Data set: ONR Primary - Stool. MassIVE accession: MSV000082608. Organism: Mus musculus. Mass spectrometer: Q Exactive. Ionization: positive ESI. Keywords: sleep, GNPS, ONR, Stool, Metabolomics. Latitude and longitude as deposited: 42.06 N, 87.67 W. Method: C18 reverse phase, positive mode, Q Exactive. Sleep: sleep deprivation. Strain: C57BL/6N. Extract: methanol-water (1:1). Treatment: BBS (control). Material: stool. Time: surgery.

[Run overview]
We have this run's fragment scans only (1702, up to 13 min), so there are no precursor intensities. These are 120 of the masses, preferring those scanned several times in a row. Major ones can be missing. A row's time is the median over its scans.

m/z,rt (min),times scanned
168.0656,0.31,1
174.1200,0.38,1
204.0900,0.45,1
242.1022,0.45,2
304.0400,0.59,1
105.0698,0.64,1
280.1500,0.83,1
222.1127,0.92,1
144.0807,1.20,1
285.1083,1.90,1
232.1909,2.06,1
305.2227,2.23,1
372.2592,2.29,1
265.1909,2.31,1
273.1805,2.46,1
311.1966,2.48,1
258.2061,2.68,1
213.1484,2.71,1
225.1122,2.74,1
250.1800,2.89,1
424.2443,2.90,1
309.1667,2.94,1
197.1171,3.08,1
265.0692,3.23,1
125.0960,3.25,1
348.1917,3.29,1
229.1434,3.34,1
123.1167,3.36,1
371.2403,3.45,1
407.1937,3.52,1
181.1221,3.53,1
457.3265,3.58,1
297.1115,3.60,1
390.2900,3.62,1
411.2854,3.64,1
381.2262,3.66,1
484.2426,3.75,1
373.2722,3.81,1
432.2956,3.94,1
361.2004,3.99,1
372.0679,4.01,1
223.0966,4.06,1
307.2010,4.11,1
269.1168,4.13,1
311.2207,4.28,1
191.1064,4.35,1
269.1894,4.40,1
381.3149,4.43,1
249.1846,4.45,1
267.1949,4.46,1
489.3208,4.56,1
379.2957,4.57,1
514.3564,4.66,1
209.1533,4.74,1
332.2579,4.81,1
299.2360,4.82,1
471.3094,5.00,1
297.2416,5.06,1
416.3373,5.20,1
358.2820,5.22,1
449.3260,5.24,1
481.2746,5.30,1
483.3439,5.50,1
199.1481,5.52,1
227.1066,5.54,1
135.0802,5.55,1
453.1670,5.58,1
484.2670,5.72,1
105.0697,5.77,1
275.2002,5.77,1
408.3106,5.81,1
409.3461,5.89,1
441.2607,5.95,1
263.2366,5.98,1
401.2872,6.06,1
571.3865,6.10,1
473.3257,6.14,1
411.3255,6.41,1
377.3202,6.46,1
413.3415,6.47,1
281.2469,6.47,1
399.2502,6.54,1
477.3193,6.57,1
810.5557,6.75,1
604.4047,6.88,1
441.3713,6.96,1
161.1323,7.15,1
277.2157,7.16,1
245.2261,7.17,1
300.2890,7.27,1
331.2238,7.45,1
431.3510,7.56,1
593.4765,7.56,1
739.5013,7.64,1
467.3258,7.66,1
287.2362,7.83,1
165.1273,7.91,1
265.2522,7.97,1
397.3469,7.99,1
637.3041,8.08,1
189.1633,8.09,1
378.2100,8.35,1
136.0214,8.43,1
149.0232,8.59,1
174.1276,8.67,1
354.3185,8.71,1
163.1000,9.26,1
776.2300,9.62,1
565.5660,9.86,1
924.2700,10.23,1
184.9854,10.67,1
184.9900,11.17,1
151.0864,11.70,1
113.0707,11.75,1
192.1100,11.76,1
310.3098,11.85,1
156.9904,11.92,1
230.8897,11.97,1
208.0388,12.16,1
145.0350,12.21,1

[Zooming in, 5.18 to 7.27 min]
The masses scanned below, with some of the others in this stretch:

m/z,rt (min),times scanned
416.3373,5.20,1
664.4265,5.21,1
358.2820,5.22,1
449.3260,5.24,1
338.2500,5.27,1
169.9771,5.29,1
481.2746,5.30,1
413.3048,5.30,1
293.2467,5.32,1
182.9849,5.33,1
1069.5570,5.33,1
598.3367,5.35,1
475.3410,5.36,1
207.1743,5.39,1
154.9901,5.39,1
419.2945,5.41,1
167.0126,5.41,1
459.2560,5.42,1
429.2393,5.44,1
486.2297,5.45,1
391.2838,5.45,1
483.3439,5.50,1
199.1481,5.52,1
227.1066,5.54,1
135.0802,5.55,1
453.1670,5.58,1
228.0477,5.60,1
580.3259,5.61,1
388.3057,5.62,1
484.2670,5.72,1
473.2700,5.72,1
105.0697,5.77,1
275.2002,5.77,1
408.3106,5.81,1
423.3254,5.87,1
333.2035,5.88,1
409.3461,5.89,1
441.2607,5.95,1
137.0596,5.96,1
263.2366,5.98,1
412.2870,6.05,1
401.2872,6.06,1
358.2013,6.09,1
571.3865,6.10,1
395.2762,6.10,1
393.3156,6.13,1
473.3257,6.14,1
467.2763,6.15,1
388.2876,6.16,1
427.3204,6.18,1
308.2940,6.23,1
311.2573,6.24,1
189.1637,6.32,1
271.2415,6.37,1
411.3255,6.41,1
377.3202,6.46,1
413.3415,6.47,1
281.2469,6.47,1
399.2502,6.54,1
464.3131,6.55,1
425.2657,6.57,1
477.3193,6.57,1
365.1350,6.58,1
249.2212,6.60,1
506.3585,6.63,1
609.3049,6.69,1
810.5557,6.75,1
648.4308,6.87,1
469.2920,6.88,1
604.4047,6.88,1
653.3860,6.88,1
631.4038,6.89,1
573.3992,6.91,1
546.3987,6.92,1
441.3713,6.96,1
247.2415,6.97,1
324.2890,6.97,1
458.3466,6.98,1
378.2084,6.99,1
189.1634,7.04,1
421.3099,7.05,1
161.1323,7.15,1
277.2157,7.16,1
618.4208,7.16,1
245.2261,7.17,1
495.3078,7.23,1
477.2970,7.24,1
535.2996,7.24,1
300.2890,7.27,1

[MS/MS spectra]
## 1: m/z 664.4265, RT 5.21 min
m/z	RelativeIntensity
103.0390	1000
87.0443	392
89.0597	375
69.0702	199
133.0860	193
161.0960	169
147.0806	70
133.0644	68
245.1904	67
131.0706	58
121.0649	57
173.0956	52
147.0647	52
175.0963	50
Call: Ion C33H62NO12+, likely [M+NH4]+ of C33H58O12; structure open. Estimated probability 0.93. Likely class: Benzene and substituted derivatives.
Peaks: 245.1904 C17H25O+; 175.0963 C8H15O4+; 173.0956 C12H13O+; 161.0960 C11H13O+; 147.0806 C10H11O+; 147.0647 C6H11O4+; 133.0860 C6H13O3+; 133.0644 C9H9O+; 131.0706 C6H11O3+; 121.0649 C8H9O+; 103.0390 C4H7O3+; 89.0597 C4H9O2+; 87.0443 C4H7O2+; 69.0702 C5H9+

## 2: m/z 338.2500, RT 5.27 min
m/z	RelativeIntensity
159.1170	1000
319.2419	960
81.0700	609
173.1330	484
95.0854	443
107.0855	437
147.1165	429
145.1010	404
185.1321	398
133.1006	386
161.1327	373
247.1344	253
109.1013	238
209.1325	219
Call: Fragments with one fitting formula: 173.1330 C13H17+, 161.1327 C12H17+, 147.1165 C11H15+, 133.1006 C10H13+, 109.1013 C8H13+, 107.0855 C8H11+, 95.0854 C7H11+, 81.0700 C6H9+.

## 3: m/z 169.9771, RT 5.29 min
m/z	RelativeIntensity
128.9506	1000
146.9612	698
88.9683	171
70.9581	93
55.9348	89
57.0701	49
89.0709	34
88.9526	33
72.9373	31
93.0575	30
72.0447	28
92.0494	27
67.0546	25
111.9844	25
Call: Likely inorganic or metal-containing ion. Estimated probability 0.80.

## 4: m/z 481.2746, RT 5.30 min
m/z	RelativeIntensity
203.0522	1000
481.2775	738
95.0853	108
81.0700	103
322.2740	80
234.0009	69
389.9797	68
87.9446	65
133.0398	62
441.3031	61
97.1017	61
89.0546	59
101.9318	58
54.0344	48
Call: Fragments with one fitting formula: 97.1017 C7H13+, 95.0853 C7H11+, 81.0700 C6H9+.

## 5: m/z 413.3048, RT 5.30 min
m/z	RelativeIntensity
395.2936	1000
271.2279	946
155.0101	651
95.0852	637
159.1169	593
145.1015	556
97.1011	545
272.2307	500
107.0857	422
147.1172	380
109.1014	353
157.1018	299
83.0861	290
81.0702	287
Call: Losses from the precursor: H2O to 395.2936. Fragments with one fitting formula: 159.1169 C12H15+, 147.1172 C11H15+, 145.1015 C11H13+, 109.1014 C8H13+, 107.0857 C8H11+, 97.1011 C7H13+, 95.0852 C7H11+, 83.0861 C6H11+, 81.0702 C6H9+.

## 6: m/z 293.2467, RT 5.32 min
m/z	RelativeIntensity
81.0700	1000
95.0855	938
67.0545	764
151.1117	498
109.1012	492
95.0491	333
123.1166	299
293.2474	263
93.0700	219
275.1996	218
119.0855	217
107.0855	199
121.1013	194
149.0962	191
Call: Tentatively the lipid FA 18:3 methyl ester (C19H32O2, [M+H]+). Estimated probability 0.83.
Peaks: 293.2474 C19H33O2+ (precursor); 151.1117 C10H15O+; 149.0962 C10H13O+; 123.1166 C9H15+; 121.1013 C9H13+; 119.0855 C9H11+; 109.1012 C8H13+; 107.0855 C8H11+; 95.0855 C7H11+; 95.0491 C6H7O+; 93.0700 C7H9+; 81.0700 C6H9+; 67.0545 C5H7+

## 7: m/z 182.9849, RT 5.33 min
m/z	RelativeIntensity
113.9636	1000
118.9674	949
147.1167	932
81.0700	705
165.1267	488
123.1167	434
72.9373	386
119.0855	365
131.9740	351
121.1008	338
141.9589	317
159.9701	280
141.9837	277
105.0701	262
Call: Likely inorganic or metal-containing ion. A better scan would help confirm this. Estimated probability 0.78.

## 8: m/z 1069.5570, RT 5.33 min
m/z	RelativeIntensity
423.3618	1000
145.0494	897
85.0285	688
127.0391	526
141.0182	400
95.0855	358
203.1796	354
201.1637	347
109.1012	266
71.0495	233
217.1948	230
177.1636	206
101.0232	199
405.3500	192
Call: Likely Soyasaponin bg, CC1=C(O)C(=O)CC(OC2CC(C)(C)CC3C4=CCC5C6(C)CCC(OC7OC(C(=O)O)C(O)C(O)C7OC7OC(CO)C(O)C(O)C7OC7OC(C)C(O)C(O)C7O)C(C)(CO)C6CCC5(C)C4(C)CCC23C)O1 or a close isomer (C54H84O21, [M+H]+). Estimated probability 0.88.
Peaks: 423.3618 C30H47O+; 405.3500 C30H45+; 217.1948 C16H25+; 203.1796 C15H23+; 201.1637 C15H21+; 177.1636 C13H21+; 145.0494 C6H9O4+; 141.0182 C6H5O4+; 127.0391 C6H7O3+; 109.1012 C8H13+; 101.0232 C4H5O3+; 95.0855 C7H11+; 85.0285 C4H5O2+; 71.0495 C4H7O+
Chance of each structure: 0.21 Soyasaponin bg, CC1=C(O)C(=O)CC(OC2CC(C)(C)CC3C4=CCC5C6(C)CCC(OC7OC(C(=O)O)C(O)C(O)C7OC7OC(CO)C(O)C(O)C7OC7OC(C)C(O)C(O)C7O)C(C)(CO)C6CCC5(C)C4(C)CCC23C)O1 as [M+H]+; 0.03 Primulic acid, CC1OC(OC2C(OC3CCC4(C)C(CCC5(C)C4CC=C4C6CC(C)(C)CCC6(CO)C(O)CC45C)C3(C)C)OC(C(=O)O)C(OC3OC(COC4OC(CO)C(O)C(O)C4O)C(O)C(O)C3O)C2O)C(O)C(O)C1O as [M+H-2H2O]+; 0.76 other

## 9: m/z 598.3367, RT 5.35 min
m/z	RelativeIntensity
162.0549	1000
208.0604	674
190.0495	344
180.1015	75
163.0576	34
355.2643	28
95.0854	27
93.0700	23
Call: Tentative formulas, best first: C34H48NO8+ 0.87. Under C34H48NO8+: assigned ions: 208.0604 C10H10NO4+, 190.0495 C10H8NO3+, 180.1015 C10H14NO2+, 162.0549 C9H8NO2+.

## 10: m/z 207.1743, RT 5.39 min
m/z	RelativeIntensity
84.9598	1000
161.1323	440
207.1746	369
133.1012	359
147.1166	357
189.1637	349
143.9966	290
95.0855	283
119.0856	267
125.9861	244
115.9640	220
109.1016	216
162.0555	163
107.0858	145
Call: The ion is C14H23O+. Estimated probability 0.99.
Peaks: 207.1746 C14H23O+ (precursor); 189.1637 C14H21+ (H2O lost); 161.1323 C12H17+ (C2H6O lost); 147.1166 C11H15+ (C3H8O lost); 133.1012 C10H13+ (C4H10O lost); 119.0856 C9H11+ (C5H12O lost); 109.1016 C8H13+ (C6H10O lost); 107.0858 C8H11+; 95.0855 C7H11+

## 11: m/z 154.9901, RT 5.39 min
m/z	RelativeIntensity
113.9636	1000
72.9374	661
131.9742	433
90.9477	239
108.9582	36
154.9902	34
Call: Likely inorganic or metal-containing ion. Estimated probability 0.80.

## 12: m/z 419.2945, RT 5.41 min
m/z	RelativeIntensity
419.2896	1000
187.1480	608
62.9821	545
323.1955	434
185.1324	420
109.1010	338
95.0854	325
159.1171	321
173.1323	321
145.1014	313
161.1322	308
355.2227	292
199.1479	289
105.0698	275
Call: Fragments with one fitting formula: 173.1323 C13H17+, 161.1322 C12H17+, 159.1171 C12H15+, 145.1014 C11H13+, 109.1010 C8H13+, 105.0698 C8H9+, 95.0854 C7H11+.

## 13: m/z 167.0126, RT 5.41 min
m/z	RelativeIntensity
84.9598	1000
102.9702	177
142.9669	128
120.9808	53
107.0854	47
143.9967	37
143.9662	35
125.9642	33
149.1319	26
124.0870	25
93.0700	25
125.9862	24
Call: Likely inorganic or metal-containing ion. Estimated probability 0.80.

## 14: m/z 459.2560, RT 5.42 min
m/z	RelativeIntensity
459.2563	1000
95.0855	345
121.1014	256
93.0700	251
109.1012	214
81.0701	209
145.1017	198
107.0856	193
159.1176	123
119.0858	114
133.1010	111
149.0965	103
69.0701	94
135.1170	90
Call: Fragments with one fitting formula: 149.0965 C10H13O+, 145.1017 C11H13+, 135.1170 C10H15+, 133.1010 C10H13+, 121.1014 C9H13+, 119.0858 C9H11+, 109.1012 C8H13+, 107.0856 C8H11+, 95.0855 C7H11+, 93.0700 C7H9+, 81.0701 C6H9+, 69.0701 C5H9+. Tentative formulas, best first: C27H39O4S+ 0.30; C21H40NaO9+ 0.10. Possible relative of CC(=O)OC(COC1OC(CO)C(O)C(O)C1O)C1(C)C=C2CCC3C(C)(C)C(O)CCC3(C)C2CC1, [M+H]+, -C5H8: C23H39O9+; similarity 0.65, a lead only.

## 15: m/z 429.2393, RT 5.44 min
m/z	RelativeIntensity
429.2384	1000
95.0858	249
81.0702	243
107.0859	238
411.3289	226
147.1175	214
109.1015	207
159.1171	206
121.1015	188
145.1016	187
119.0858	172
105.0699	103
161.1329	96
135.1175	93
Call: Ion formula probably C24H38KO4+. Another ion of the same compound would help confirm this. Estimated probability 0.87.
Peaks: 429.2384 C24H38KO4+ (precursor); 161.1329 C12H17+; 159.1171 C12H15+; 147.1175 C11H15+; 145.1016 C11H13+; 135.1175 C10H15+; 121.1015 C9H13+; 119.0858 C9H11+; 109.1015 C8H13+; 107.0859 C8H11+; 105.0699 C8H9+; 95.0858 C7H11+; 81.0702 C6H9+

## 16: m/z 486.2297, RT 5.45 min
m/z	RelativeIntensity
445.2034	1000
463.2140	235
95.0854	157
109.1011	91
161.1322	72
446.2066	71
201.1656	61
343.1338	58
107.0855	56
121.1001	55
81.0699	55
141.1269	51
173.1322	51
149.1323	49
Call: Fragments with one fitting formula: 173.1322 C13H17+, 161.1322 C12H17+, 109.1011 C8H13+, 107.0855 C8H11+, 95.0854 C7H11+, 81.0699 C6H9+.

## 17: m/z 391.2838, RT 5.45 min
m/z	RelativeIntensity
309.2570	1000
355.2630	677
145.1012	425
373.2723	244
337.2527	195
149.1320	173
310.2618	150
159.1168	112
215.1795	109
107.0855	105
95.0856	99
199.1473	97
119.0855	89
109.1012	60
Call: Putatively 12-Ketolithocholic acid (C24H38O4, [M+H]+): CC(CCC(=O)O)C1CCC2C3CCC4CC(O)CCC4(C)C3CC(=O)C12C No standard was run, so an isomer is possible. Belongs to Steroids and steroid derivatives.
Peaks: 373.2723 C24H37O3+ (H2O lost); 355.2630 C24H35O2+ (2 H2O lost); 337.2527 C24H33O+ (3 H2O lost); 309.2570 C23H33+; 215.1795 C16H23+; 199.1473 C15H19+; 159.1168 C12H15+; 149.1320 C11H17+; 145.1012 C11H13+; 119.0855 C9H11+; 109.1012 C8H13+; 107.0855 C8H11+; 95.0856 C7H11+

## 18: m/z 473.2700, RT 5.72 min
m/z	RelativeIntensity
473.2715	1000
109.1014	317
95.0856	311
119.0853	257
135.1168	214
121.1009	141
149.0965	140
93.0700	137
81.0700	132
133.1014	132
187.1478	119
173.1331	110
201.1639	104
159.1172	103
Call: Fragments with one fitting formula: 173.1331 C13H17+, 159.1172 C12H15+, 149.0965 C10H13O+, 135.1168 C10H15+, 133.1014 C10H13+, 121.1009 C9H13+, 119.0853 C9H11+, 109.1014 C8H13+, 95.0856 C7H11+, 93.0700 C7H9+, 81.0700 C6H9+. Tentative formulas, best first: C31H37O4+ 0.13.

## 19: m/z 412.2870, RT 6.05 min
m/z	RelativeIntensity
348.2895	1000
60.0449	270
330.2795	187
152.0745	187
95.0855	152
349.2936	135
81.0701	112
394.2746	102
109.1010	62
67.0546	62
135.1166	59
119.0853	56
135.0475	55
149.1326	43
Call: Ion C23H42NO3S+, likely [M+H]+ of C23H41NO3S; structure open. Estimated probability 0.77.
Peaks: 348.2895 C22H38NO2+ (CH4OS lost); 330.2795 C22H36NO+; 152.0745 C5H14NO2S+; 149.1326 C11H17+; 135.1166 C10H15+; 135.0475 C5H11O2S+; 119.0853 C9H11+; 109.1010 C8H13+; 95.0855 C7H11+; 81.0701 C6H9+; 67.0546 C5H7+; 60.0449 C2H6NO+
Chance of each structure for C23H41NO3S [M+H]+: 0.14 CCC=CCC=CCC=CCCCCCCCC(=O)NC(CO)CCS(C)=O (in silico); 0.86 other

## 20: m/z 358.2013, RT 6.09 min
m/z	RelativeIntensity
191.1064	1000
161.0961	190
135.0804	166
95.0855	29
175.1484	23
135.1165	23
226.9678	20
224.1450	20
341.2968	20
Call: The ion is C21H28NO4+. Estimated probability 1.00. Likely class: Benzene and substituted derivatives.
Peaks: 191.1064 C12H15O2+; 161.0961 C11H13O+; 135.0804 C9H11O+

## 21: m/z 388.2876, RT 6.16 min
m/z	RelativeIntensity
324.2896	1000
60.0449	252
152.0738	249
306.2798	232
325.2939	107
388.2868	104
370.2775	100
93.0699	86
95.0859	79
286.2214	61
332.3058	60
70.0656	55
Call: Level 4: C21H41NO3S | [M+H]+.
Peaks: 388.2868 C21H42NO3S+ (precursor); 370.2775 C21H40NO2S+ (H2O lost); 324.2896 C20H38NO2+ (CH4OS lost); 306.2798 C20H36NO+; 152.0738 C5H14NO2S+; 95.0859 C7H11+; 93.0699 C7H9+; 70.0656 C4H8N+; 60.0449 C2H6NO+

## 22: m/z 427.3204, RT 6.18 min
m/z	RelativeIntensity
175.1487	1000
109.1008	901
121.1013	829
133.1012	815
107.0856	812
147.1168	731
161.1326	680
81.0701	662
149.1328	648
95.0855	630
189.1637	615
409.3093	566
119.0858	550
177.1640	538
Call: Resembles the [M+H]+ spectrum of Enoxolone (CC1(C(=O)O)CCC2(C)CCC3(C)C(=C2C1)CC(=O)C1C2(C)CCC(O)C(C)(C)C2CCC13C, m/z 471.3469); the precursor differs by -C2H4O. (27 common, 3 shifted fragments) That gives C28H42O3 ([M+H]+). The scaffold is a hypothesis.
Peaks: 409.3093 C28H41O2+ (H2O lost); 189.1637 C14H21+; 177.1640 C13H21+; 175.1487 C13H19+; 161.1326 C12H17+; 149.1328 C11H17+; 147.1168 C11H15+; 133.1012 C10H13+; 121.1013 C9H13+; 119.0858 C9H11+; 109.1008 C8H13+; 107.0856 C8H11+; 95.0855 C7H11+; 81.0701 C6H9+

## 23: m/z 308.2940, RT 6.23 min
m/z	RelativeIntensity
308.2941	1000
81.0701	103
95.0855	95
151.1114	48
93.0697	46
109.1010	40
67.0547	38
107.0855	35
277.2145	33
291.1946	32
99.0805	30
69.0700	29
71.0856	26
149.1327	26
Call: Ion formula probably C20H38NO+. Estimated probability 0.70.
Peaks: 308.2941 C20H38NO+ (precursor); 151.1114 C10H15O+; 149.1327 C11H17+; 109.1010 C8H13+; 107.0855 C8H11+; 99.0805 C6H11O+; 95.0855 C7H11+; 93.0697 C7H9+; 81.0701 C6H9+; 71.0856 C5H11+; 69.0700 C5H9+; 67.0547 C5H7+

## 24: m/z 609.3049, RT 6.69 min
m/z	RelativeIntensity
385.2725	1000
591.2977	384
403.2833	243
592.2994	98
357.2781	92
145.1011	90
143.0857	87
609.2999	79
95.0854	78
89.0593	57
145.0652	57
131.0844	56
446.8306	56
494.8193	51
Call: Fragments with one fitting formula: 145.1011 C11H13+, 143.0857 C11H11+, 95.0854 C7H11+, 89.0593 C4H9O2+.

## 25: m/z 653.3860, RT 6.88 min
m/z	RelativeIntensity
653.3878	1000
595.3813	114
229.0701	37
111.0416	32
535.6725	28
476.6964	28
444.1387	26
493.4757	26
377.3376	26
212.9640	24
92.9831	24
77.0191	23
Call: Ion C33H58NaO11+, likely [M+Na]+ of C33H58O11; structure open. Another ion of the same compound would help confirm this. Estimated probability 0.92.
Peaks: 653.3878 C33H58NaO11+ (precursor); 377.3376 C23H46NaO2+; 229.0701 C10H13O6+; 111.0416 C4H8NaO2+

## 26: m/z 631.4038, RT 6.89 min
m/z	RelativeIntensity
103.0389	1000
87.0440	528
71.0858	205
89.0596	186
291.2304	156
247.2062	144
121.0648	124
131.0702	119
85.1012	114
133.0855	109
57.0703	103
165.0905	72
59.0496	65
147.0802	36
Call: Appears at about the same time as scan 25, and the two masses fit one molecule, C33H58O11, as [M+Na]+ there and [M+H]+ here. So this ion is probably C33H59O11+.
Peaks: 247.2062 C17H27O+; 165.0905 C10H13O2+; 133.0855 C6H13O3+; 131.0702 C6H11O3+; 121.0648 C8H9O+; 103.0389 C4H7O3+; 89.0596 C4H9O2+; 87.0440 C4H7O2+; 85.1012 C6H13+; 71.0858 C5H11+; 59.0496 C3H7O+; 57.0703 C4H9+

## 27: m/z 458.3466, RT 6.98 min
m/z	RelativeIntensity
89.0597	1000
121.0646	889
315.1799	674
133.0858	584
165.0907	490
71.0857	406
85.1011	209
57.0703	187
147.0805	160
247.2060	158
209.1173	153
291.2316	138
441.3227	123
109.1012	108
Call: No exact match. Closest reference: MG 18:3 ([M+NH4]+ 370.2952), shifted by +88.0524 (+C4H8O2). (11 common, 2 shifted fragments) Likely C25H44O6, observed as [M+NH4]+. The link is tentative.
Peaks: 315.1799 C16H27O6+; 247.2060 C17H27O+; 209.1173 C12H17O3+; 165.0907 C10H13O2+; 147.0805 C10H11O+; 121.0646 C8H9O+; 85.1011 C6H13+; 71.0857 C5H11+; 57.0703 C4H9+

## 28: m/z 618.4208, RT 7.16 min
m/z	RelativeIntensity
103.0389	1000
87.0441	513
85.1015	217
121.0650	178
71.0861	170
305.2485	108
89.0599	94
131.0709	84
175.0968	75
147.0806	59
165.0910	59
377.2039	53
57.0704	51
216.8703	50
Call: Tentative formulas, best first: C32H60NO10+ 0.73. Under C32H60NO10+: peaks explained: 305.2485 C20H33O2+, 175.0968 C8H15O4+, 165.0910 C10H13O2+, 147.0806 C10H11O+, 131.0709 C6H11O3+, 121.0650 C8H9O+, 103.0389 C4H7O3+, 89.0599 C4H9O2+, 87.0441 C4H7O2+, 85.1015 C6H13+, 71.0861 C5H11+, 57.0704 C4H9+.

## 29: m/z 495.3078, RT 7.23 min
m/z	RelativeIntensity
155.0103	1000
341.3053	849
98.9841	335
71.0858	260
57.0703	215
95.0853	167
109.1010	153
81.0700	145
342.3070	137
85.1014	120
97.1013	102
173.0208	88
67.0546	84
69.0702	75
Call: The ion is C24H48O8P+. Estimated probability 0.93. Likely class: Glycerophospholipids.
Peaks: 341.3053 C21H41O3+; 173.0208 C3H10O6P+; 155.0103 C3H8O5P+; 109.1010 C8H13+; 98.9841 H4O4P+; 97.1013 C7H13+; 95.0853 C7H11+; 85.1014 C6H13+; 81.0700 C6H9+; 71.0858 C5H11+; 69.0702 C5H9+; 67.0546 C5H7+; 57.0703 C4H9+

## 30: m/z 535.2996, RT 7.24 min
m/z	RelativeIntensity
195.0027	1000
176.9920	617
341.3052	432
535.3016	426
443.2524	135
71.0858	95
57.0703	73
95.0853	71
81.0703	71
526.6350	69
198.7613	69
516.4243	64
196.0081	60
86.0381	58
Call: Likely the lipid LPG 18:0 (C24H49O9P, [M+Na]+). Estimated probability 0.90.
Peaks: 535.3016 C24H49NaO9P+ (precursor); 443.2524 C21H41NaO6P+ (C3H8O3 lost); 341.3052 C21H41O3+; 195.0027 C3H9NaO6P+; 176.9920 C3H7NaO5P+; 95.0853 C7H11+; 81.0703 C6H9+; 71.0858 C5H11+; 57.0703 C4H9+

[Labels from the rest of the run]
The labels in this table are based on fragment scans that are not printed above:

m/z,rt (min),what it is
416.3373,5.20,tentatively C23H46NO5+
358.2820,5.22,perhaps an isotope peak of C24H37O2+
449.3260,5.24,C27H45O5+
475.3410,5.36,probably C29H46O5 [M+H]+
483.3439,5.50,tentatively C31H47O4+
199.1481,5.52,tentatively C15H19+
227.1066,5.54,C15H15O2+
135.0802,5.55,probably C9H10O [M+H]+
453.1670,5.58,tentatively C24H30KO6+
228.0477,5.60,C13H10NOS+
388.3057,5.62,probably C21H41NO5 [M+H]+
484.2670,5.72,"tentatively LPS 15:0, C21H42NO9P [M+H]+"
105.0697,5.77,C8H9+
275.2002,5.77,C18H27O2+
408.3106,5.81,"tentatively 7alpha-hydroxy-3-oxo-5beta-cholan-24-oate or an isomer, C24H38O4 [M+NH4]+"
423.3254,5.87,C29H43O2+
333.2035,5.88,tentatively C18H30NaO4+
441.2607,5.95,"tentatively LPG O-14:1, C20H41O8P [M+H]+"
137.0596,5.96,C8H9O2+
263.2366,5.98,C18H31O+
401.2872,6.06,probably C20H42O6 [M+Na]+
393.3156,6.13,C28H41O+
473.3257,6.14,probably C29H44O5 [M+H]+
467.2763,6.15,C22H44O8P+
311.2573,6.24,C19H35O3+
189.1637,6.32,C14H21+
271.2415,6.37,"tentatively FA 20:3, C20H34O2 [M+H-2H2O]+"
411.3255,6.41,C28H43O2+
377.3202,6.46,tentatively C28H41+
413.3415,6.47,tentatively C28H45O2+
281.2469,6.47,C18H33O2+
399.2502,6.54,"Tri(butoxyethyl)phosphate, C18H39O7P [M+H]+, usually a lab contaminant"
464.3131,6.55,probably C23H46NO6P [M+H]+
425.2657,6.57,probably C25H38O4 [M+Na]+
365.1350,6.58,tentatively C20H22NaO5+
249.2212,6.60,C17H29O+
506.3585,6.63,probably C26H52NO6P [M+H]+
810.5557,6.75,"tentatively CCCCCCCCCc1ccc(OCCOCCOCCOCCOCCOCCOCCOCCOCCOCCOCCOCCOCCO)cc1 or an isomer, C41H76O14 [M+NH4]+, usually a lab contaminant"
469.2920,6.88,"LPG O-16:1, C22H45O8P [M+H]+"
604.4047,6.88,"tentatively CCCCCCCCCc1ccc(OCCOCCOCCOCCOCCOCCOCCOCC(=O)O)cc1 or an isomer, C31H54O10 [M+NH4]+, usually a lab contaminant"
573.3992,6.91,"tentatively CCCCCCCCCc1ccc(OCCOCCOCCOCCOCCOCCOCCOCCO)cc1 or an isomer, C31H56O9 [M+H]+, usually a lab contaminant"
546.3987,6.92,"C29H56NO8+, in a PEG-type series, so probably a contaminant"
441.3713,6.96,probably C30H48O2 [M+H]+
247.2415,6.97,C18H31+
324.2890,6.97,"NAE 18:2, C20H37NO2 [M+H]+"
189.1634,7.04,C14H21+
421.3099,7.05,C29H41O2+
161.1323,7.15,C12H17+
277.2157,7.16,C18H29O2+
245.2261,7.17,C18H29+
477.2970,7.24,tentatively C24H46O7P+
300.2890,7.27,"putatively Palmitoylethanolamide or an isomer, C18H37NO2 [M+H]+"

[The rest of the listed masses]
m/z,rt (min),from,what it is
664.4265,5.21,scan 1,probably C33H58O12 [M+NH4]+
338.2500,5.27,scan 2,unknown
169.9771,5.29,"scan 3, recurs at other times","probably an inorganic or metal-containing ion (perhaps background, or a peak's tail)"
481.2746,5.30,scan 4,unknown
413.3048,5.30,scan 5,unknown
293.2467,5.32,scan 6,"tentatively FA 18:3 methyl ester, C19H32O2 [M+H]+"
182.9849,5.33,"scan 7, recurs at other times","probably an inorganic or metal-containing ion (perhaps background, or a peak's tail)"
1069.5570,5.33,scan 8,"likely Soyasaponin bg or an isomer, C54H84O21 [M+H]+"
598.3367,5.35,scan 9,unknown
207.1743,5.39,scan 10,C14H23O+
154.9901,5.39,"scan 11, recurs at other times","probably an inorganic or metal-containing ion (perhaps background, or a peak's tail)"
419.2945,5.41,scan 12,unknown
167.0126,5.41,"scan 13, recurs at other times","probably an inorganic or metal-containing ion (perhaps background, or a peak's tail)"
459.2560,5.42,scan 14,unknown
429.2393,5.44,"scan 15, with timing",probably [M+K]+ of the molecule that gives 391.2838 (putatively 12-Ketolithocholic acid)
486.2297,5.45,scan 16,unknown
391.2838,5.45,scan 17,"putatively 12-Ketolithocholic acid, C24H38O4 [M+H]+"
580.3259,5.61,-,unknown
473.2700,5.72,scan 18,unknown
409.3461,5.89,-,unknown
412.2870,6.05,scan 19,probably C23H41NO3S [M+H]+
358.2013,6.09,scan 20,C21H28NO4+
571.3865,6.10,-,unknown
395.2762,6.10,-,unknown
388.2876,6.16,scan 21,probably C21H41NO3S [M+H]+
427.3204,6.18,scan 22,probably C28H42O3 [M+H]+
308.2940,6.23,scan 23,tentatively C20H38NO+
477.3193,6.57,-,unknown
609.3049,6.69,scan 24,unknown
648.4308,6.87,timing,probably [M+NH4]+ of the molecule that gives 653.3860 (C33H58O11)
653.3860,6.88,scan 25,probably C33H58O11 [M+Na]+
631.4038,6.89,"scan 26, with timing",probably [M+H]+ of the molecule that gives 653.3860 (C33H58O11)
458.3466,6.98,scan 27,"probably C25H44O6 [M+NH4]+, in a PEG-type series, so probably a contaminant"
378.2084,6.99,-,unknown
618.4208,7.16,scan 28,unknown
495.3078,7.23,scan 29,C24H48O8P+
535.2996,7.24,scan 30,"likely LPG 18:0, C24H49O9P [M+Na]+"

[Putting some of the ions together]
- At 5.45 min, 2 masses probably come from one molecule, putatively 12-Ketolithocholic acid (C24H38O4): 391.2838 [M+H]+ and 429.2393 [M+K]+.
- At 6.88 min, 3 masses probably come from one molecule, C33H58O11: 653.3860 [M+Na]+, 631.4038 [M+H]+ and 648.4308 [M+NH4]+.